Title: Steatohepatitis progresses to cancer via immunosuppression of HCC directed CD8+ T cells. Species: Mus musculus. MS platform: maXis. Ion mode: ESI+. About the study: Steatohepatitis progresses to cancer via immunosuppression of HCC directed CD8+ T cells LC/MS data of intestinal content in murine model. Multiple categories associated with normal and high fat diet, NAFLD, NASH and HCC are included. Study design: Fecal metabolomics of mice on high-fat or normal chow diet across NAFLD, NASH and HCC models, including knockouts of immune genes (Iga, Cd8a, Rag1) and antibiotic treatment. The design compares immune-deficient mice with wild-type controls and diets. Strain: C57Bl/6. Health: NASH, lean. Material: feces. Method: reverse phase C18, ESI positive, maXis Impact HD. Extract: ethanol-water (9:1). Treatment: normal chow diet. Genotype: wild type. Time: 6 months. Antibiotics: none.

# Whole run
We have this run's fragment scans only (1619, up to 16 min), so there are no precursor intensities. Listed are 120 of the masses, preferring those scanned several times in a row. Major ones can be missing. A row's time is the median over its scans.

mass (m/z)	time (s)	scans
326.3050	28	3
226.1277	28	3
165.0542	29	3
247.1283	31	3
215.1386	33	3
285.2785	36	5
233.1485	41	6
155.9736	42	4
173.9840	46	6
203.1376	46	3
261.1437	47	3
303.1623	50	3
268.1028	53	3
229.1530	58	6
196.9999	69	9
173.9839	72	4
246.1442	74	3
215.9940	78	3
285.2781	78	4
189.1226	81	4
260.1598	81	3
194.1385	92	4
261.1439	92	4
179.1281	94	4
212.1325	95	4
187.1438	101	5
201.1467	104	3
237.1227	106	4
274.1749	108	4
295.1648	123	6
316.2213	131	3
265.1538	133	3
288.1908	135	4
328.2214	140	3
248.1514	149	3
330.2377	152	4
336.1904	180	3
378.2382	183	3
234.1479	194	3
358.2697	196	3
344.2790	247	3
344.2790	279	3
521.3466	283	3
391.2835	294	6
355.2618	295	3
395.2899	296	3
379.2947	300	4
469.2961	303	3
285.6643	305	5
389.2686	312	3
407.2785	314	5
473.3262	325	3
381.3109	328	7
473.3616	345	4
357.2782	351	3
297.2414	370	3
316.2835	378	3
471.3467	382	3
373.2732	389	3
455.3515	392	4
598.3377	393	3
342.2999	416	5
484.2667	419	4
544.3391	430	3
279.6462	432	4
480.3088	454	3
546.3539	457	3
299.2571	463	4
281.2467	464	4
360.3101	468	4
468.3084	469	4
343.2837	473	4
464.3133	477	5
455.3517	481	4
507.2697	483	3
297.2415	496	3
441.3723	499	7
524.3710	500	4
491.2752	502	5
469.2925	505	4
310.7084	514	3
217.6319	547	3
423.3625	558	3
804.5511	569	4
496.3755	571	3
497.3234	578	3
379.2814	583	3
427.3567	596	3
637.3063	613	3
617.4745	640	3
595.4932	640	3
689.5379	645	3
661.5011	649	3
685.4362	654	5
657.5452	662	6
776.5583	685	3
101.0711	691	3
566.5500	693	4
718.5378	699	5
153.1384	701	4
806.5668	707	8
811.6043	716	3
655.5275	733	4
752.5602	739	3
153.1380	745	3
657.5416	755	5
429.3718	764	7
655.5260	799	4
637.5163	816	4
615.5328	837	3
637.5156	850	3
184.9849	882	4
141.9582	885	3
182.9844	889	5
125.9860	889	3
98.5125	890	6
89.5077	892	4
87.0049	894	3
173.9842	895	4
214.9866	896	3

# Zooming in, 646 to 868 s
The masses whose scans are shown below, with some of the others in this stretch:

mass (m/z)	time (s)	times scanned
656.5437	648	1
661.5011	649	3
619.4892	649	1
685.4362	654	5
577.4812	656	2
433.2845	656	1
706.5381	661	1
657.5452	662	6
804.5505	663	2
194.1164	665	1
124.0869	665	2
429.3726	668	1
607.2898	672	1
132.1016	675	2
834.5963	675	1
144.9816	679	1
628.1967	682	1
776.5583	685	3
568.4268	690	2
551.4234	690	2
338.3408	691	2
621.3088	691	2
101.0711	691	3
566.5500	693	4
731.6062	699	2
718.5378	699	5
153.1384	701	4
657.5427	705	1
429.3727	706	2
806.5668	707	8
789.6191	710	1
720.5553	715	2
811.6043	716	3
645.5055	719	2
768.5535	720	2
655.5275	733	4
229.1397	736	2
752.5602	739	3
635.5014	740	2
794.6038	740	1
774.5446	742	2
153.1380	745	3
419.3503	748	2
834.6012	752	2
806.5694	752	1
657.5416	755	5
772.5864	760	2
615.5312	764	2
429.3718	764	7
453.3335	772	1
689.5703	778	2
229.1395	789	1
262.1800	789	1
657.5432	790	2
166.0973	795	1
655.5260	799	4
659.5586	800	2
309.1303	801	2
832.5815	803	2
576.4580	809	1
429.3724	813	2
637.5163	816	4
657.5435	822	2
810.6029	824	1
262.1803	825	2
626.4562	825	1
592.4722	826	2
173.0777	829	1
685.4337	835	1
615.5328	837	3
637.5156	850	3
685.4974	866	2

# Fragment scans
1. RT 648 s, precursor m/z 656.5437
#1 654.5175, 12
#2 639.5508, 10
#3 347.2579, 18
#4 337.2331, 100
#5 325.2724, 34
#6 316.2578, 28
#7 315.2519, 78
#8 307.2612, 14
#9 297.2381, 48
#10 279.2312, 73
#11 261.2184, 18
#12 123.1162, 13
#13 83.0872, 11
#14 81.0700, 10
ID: Tentative composition C38H74NO7+.
Assigned peaks: m/z 81.0700 C6H9+; m/z 123.1162 C9H15+; m/z 279.2312 C18H31O2+; m/z 307.2612 C20H35O2+; m/z 315.2519 C18H35O4+; m/z 325.2724 C20H37O3+; m/z 347.2579 C22H35O3+

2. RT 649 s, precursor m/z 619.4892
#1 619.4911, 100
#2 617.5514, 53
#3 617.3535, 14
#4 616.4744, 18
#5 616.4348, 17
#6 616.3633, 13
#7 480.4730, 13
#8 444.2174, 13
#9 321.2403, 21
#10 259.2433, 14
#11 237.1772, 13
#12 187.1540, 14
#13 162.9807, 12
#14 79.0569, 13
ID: Tentative composition C38H67O6+. This scan alone may not settle the call. Much of the strong signal is not assigned to this ion.

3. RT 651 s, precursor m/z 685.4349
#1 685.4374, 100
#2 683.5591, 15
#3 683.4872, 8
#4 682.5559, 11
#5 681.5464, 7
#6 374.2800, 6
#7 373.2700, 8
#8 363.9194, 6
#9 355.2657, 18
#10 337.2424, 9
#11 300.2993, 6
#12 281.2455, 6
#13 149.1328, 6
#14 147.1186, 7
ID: The ion is C42H63NaO4P+. Another ion of the same compound would help confirm this.

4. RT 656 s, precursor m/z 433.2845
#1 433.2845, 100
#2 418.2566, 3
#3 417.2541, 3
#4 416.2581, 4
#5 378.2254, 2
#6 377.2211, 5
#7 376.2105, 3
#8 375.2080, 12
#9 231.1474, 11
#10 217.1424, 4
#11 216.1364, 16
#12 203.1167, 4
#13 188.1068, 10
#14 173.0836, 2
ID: Likely CCOc1ccc2c(c1)C(C)=CC(C)(C)N2c1cc(OCC)cc2c1NC(C)(C)C=C2C (C28H36N2O2, [M+H]+). Likely class: Quinolines and derivatives.
Candidates for C28H36N2O2 [M+H]+, with the chance of each: CCOc1ccc2c(c1)C(C)=CC(C)(C)N2c1cc(OCC)cc2c1NC(C)(C)C=C2C 0.71; other 0.29
Assigned peaks: m/z 173.0836 C11H11NO+•; m/z 188.1068 C12H14NO+; m/z 203.1167 C12H15N2O+; m/z 216.1364 C14H18NO+; m/z 231.1474 C14H19N2O+; m/z 375.2080 C24H27N2O2+; m/z 377.2211 C24H29N2O2+; m/z 416.2581 C28H34NO2+; m/z 417.2541 C27H33N2O2+; m/z 433.2845 C28H37N2O2+ precursor

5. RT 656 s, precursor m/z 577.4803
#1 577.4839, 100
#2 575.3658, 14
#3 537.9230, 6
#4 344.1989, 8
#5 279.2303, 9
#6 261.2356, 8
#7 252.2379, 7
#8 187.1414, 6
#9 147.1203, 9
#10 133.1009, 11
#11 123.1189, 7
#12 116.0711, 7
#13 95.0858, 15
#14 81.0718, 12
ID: Tentative composition C36H65O5+.

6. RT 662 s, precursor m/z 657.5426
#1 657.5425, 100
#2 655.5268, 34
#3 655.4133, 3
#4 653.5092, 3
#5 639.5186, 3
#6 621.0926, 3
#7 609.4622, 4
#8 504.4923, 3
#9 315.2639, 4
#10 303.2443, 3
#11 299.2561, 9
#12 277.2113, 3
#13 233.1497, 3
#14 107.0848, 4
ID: Small ions: 107.0848 C8H11+.

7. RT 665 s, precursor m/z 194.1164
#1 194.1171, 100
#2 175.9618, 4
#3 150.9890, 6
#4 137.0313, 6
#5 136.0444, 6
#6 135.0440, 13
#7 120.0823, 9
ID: Tentative composition C11H16NO2+. This scan alone may not settle the call.

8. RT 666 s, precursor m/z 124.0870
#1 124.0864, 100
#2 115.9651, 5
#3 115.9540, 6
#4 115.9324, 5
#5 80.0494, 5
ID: Tentative composition C6H10N3+.

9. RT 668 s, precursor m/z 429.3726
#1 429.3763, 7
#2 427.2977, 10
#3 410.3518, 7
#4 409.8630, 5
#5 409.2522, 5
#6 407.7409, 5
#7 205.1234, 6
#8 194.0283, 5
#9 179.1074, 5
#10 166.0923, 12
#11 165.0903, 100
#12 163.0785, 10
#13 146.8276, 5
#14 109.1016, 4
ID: Tentative composition C29H49O2+.
Assigned peaks: m/z 109.1016 C8H13+; m/z 165.0903 C10H13O2+; m/z 179.1074 C11H15O2+; m/z 429.3763 C29H49O2+ precursor

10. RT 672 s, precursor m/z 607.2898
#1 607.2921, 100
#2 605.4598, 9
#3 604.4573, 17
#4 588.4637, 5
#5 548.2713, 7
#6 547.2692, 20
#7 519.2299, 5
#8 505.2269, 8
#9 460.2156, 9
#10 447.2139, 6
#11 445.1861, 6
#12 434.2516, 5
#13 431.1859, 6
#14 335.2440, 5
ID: Tentative composition C36H39N4O5+.
Assigned peaks: m/z 445.1861 C25H25N4O4+; m/z 460.2156 C31H28N2O2+•; m/z 505.2269 C33H31NO4+•; m/z 547.2692 C34H35N4O3+; m/z 607.2921 C36H39N4O5+ precursor

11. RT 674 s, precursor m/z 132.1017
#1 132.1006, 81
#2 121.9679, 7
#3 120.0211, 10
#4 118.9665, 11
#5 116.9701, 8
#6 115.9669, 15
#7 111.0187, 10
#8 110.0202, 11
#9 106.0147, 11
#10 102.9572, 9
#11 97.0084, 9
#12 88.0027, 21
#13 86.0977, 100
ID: The ion is C6H14NO2+. This scan alone may not settle the call.

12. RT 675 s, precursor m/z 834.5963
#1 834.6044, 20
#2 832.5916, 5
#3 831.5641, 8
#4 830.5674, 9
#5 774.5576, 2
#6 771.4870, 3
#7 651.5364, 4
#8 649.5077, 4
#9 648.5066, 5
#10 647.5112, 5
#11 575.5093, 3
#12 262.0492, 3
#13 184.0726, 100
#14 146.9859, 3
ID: Likely the lipid PC 40:6 (C48H84NO8P, [M+H]+).
Assigned peaks: m/z 184.0726 C5H15NO4P+; m/z 834.6044 C48H85NO8P+ precursor

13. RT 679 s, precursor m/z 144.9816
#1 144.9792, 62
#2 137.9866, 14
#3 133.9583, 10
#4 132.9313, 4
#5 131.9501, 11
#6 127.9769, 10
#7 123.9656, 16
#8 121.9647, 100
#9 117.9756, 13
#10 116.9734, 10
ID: Reads as inorganic or metal-containing ion.

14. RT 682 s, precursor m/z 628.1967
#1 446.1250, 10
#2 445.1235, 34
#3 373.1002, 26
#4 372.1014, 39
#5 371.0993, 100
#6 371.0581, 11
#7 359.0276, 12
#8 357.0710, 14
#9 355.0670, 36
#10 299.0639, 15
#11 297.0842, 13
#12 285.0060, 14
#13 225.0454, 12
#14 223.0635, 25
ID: Reads as siloxane background ion.

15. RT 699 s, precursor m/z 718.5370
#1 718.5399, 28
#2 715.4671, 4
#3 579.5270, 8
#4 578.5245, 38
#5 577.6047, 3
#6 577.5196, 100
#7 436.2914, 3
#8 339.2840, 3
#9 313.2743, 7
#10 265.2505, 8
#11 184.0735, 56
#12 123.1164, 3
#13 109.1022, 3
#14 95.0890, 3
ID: The ion is C39H77NO8P+. Likely class: Glycerophospholipids.
Assigned peaks: m/z 184.0735 C5H15NO4P+; m/z 265.2505 C18H33O+; m/z 313.2743 C19H37O3+; m/z 577.5196 C37H69O4+

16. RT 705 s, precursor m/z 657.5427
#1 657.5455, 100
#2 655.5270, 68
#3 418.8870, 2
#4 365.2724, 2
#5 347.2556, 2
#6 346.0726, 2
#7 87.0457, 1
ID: Tentative composition C40H74NaO5+. This scan alone may not settle the call.

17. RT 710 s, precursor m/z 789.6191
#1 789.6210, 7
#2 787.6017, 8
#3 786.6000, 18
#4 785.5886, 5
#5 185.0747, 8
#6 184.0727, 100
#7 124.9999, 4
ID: Likely the lipid PC 36:1 (C44H86NO8P, [M+H]+). The selected precursor is its M+1 isotope peak.

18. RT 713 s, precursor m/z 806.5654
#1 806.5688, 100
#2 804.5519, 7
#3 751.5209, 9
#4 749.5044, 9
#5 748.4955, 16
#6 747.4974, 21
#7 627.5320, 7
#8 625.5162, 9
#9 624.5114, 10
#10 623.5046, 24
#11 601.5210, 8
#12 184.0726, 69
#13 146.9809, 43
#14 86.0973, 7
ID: C46H81NO8P+; most likely C46H80NO8P as [M+H]+. No structure assigned. Likely class: Glycerophospholipids.
Assigned peaks: m/z 86.0973 C5H12N+; m/z 184.0726 C5H15NO4P+; m/z 627.5320 C41H71O4+; m/z 747.4974 C43H72O8P+; m/z 751.5209 C43H76O8P+; m/z 806.5688 C46H81NO8P+ precursor

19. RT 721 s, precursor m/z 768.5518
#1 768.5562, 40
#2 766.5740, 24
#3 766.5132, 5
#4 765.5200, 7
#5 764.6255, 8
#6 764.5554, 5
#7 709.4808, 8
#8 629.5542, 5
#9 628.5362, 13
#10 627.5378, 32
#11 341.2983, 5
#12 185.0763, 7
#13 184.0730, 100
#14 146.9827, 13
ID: The ion is C43H79NO8P+. Likely class: Glycerophospholipids.
Assigned peaks: m/z 146.9827 C4H4O4P+; m/z 184.0730 C5H15NO4P+; m/z 709.4808 C40H70O8P+; m/z 768.5562 C43H79NO8P+ precursor

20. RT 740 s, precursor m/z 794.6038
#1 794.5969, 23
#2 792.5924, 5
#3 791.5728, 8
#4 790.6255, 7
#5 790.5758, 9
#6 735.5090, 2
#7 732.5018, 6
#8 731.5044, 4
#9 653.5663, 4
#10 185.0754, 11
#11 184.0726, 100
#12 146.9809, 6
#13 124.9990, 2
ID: C46H85NO7P+; most likely C46H84NO7P as [M+H]+. No structure assigned. Likely class: Glycerophospholipids.
Assigned peaks: m/z 184.0726 C5H15NO4P+

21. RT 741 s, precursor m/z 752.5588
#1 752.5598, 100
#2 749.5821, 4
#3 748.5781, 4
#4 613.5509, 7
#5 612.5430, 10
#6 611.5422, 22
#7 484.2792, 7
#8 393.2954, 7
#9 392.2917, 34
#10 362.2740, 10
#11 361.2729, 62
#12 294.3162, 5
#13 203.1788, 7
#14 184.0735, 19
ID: The ion is C43H79NO7P+. Likely class: Glycerophospholipids.
Assigned peaks: m/z 184.0735 C5H15NO4P+; m/z 203.1788 C15H23+; m/z 294.3162 C20H40N+; m/z 361.2729 C23H37O3+; m/z 484.2792 C25H43NO6P+; m/z 611.5422 C41H71O3+; m/z 613.5509 C41H73O3+; m/z 752.5598 C43H79NO7P+ precursor

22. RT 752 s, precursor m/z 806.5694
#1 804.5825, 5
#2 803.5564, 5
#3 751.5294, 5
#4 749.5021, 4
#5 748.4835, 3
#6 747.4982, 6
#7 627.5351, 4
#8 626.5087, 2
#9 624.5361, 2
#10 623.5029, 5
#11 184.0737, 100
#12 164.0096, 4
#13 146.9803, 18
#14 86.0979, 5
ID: C46H81NO8P+; most likely C46H80NO8P as [M+H]+. No structure assigned. Likely class: Glycerophospholipids.
Assigned peaks: m/z 184.0737 C5H15NO4P+; m/z 747.4982 C43H72O8P+

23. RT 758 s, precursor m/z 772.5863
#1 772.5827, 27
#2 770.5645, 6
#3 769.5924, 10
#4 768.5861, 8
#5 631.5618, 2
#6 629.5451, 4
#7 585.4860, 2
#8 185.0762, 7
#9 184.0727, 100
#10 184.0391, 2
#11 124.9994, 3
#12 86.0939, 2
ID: The ion is C43H83NO8P+. Likely class: Glycerophospholipids.
Assigned peaks: m/z 184.0727 C5H15NO4P+; m/z 772.5827 C43H83NO8P+ precursor

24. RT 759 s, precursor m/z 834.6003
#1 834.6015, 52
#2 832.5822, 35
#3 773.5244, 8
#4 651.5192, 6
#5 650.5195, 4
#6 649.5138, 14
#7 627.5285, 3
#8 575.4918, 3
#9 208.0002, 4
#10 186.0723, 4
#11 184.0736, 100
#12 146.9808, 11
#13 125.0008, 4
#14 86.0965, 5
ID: [M+H]+ of PC 40:6, C48H84NO8P.
Assigned peaks: m/z 86.0965 C5H12N+; m/z 184.0736 C5H15NO4P+; m/z 834.6015 C48H85NO8P+ precursor

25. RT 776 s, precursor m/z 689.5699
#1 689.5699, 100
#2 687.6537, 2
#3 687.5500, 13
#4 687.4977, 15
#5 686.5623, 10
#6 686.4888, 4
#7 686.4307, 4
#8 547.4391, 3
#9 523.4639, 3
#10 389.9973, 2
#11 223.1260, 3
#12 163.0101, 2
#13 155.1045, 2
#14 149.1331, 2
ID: Small ions: 149.1331 C11H17+.

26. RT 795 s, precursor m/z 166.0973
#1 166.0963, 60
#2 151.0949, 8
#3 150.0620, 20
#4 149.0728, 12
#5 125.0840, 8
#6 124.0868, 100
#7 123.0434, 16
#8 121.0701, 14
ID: C8H12N3O+; most likely C8H11N3O as [M+H]+. No structure assigned. Likely class: Organonitrogen compounds.
Candidates for C8H11N3O [M+H]+, with the chance of each: N-(2,5-dimethylpyrimidin-4-yl)acetamide, CC(=O)Nc1nc(C)ncc1C (in silico) 0.08; N-(2,6-dimethylpyrimidin-4-yl)acetamide, CC(=O)Nc1cc(C)nc(C)n1 (in silico) 0.06; N-(4,6-dimethylpyrimidin-2-yl)acetamide, CC(=O)Nc1nc(C)cc(C)n1 0.06; other 0.80
Assigned peaks: m/z 123.0434 C5H5N3O+•; m/z 124.0868 C6H10N3+; m/z 166.0963 C8H12N3O+ precursor

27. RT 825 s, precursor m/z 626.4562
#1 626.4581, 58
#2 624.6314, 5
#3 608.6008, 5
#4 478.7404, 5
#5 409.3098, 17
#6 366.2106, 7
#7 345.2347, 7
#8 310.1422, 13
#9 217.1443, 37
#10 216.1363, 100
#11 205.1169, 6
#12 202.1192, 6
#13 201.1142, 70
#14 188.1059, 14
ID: Formula candidates: C34H64N3O5S+ 0.09.

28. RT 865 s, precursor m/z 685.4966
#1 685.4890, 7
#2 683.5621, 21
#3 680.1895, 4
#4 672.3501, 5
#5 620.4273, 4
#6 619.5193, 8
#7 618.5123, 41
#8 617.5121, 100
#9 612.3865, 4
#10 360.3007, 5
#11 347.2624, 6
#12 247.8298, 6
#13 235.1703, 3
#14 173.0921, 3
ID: Formula candidates: C35H70N2NaO9+ 0.08.

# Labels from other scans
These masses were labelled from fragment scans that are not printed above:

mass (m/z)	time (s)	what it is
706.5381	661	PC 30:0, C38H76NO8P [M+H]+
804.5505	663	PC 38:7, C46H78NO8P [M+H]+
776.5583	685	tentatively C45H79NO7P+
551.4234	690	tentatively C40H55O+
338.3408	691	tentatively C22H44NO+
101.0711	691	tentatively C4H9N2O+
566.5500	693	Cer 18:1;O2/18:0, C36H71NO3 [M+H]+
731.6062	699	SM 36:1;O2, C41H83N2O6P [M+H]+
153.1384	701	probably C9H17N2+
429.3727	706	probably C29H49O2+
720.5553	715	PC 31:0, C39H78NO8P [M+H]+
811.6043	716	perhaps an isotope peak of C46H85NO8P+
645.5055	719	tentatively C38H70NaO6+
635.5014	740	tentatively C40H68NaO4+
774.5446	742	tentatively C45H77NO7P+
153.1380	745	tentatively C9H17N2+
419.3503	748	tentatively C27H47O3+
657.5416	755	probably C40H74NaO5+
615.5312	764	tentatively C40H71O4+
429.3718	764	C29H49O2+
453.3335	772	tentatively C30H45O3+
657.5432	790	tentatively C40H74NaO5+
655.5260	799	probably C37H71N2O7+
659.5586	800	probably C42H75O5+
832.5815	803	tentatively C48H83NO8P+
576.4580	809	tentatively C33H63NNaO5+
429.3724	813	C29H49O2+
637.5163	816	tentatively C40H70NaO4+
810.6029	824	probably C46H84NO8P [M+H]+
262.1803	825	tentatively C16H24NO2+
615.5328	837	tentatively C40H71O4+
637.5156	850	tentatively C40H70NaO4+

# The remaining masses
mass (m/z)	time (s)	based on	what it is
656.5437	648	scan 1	tentatively C38H74NO7+
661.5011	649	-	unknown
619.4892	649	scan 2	tentatively C38H67O6+ (the spectrum may be mixed)
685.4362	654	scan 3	probably C42H63NaO4P+
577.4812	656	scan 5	tentatively C36H65O5+
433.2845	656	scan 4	likely CCOc1ccc2c(c1)C(C)=CC(C)(C)N2c1cc(OCC)cc2c1NC(C)(C)C=C2C, C28H36N2O2 [M+H]+, usually a lab contaminant
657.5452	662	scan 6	unknown
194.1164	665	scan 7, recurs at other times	tentatively C11H16NO2+ (perhaps background, or a peak's tail)
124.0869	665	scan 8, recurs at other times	tentatively C6H10N3+ (perhaps background, or a peak's tail)
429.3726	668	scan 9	tentatively C29H49O2+
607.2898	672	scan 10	tentatively C36H39N4O5+
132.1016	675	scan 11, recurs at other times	probably C6H14NO2+ (perhaps background, or a peak's tail)
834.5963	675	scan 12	likely PC 40:6, C48H84NO8P [M+H]+
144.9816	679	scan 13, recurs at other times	probably an inorganic or metal-containing ion (perhaps background, or a peak's tail)
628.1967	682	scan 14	probably a siloxane background ion
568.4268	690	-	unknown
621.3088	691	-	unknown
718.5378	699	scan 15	C39H77NO8P+
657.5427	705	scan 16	tentatively C40H74NaO5+
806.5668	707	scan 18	probably C46H80NO8P [M+H]+
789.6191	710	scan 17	perhaps an isotope peak of C44H87NO8P+
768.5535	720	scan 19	C43H79NO8P+
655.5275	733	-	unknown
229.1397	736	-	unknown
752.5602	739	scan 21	C43H79NO7P+
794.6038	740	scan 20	probably C46H84NO7P [M+H]+
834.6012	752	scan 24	PC 40:6, C48H84NO8P [M+H]+
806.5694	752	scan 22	probably C46H80NO8P [M+H]+
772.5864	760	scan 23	C43H83NO8P+
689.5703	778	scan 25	unknown
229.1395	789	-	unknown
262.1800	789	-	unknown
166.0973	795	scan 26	probably C8H11N3O [M+H]+
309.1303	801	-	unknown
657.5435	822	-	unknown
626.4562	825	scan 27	unknown
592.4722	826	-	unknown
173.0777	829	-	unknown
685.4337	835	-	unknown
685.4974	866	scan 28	unknown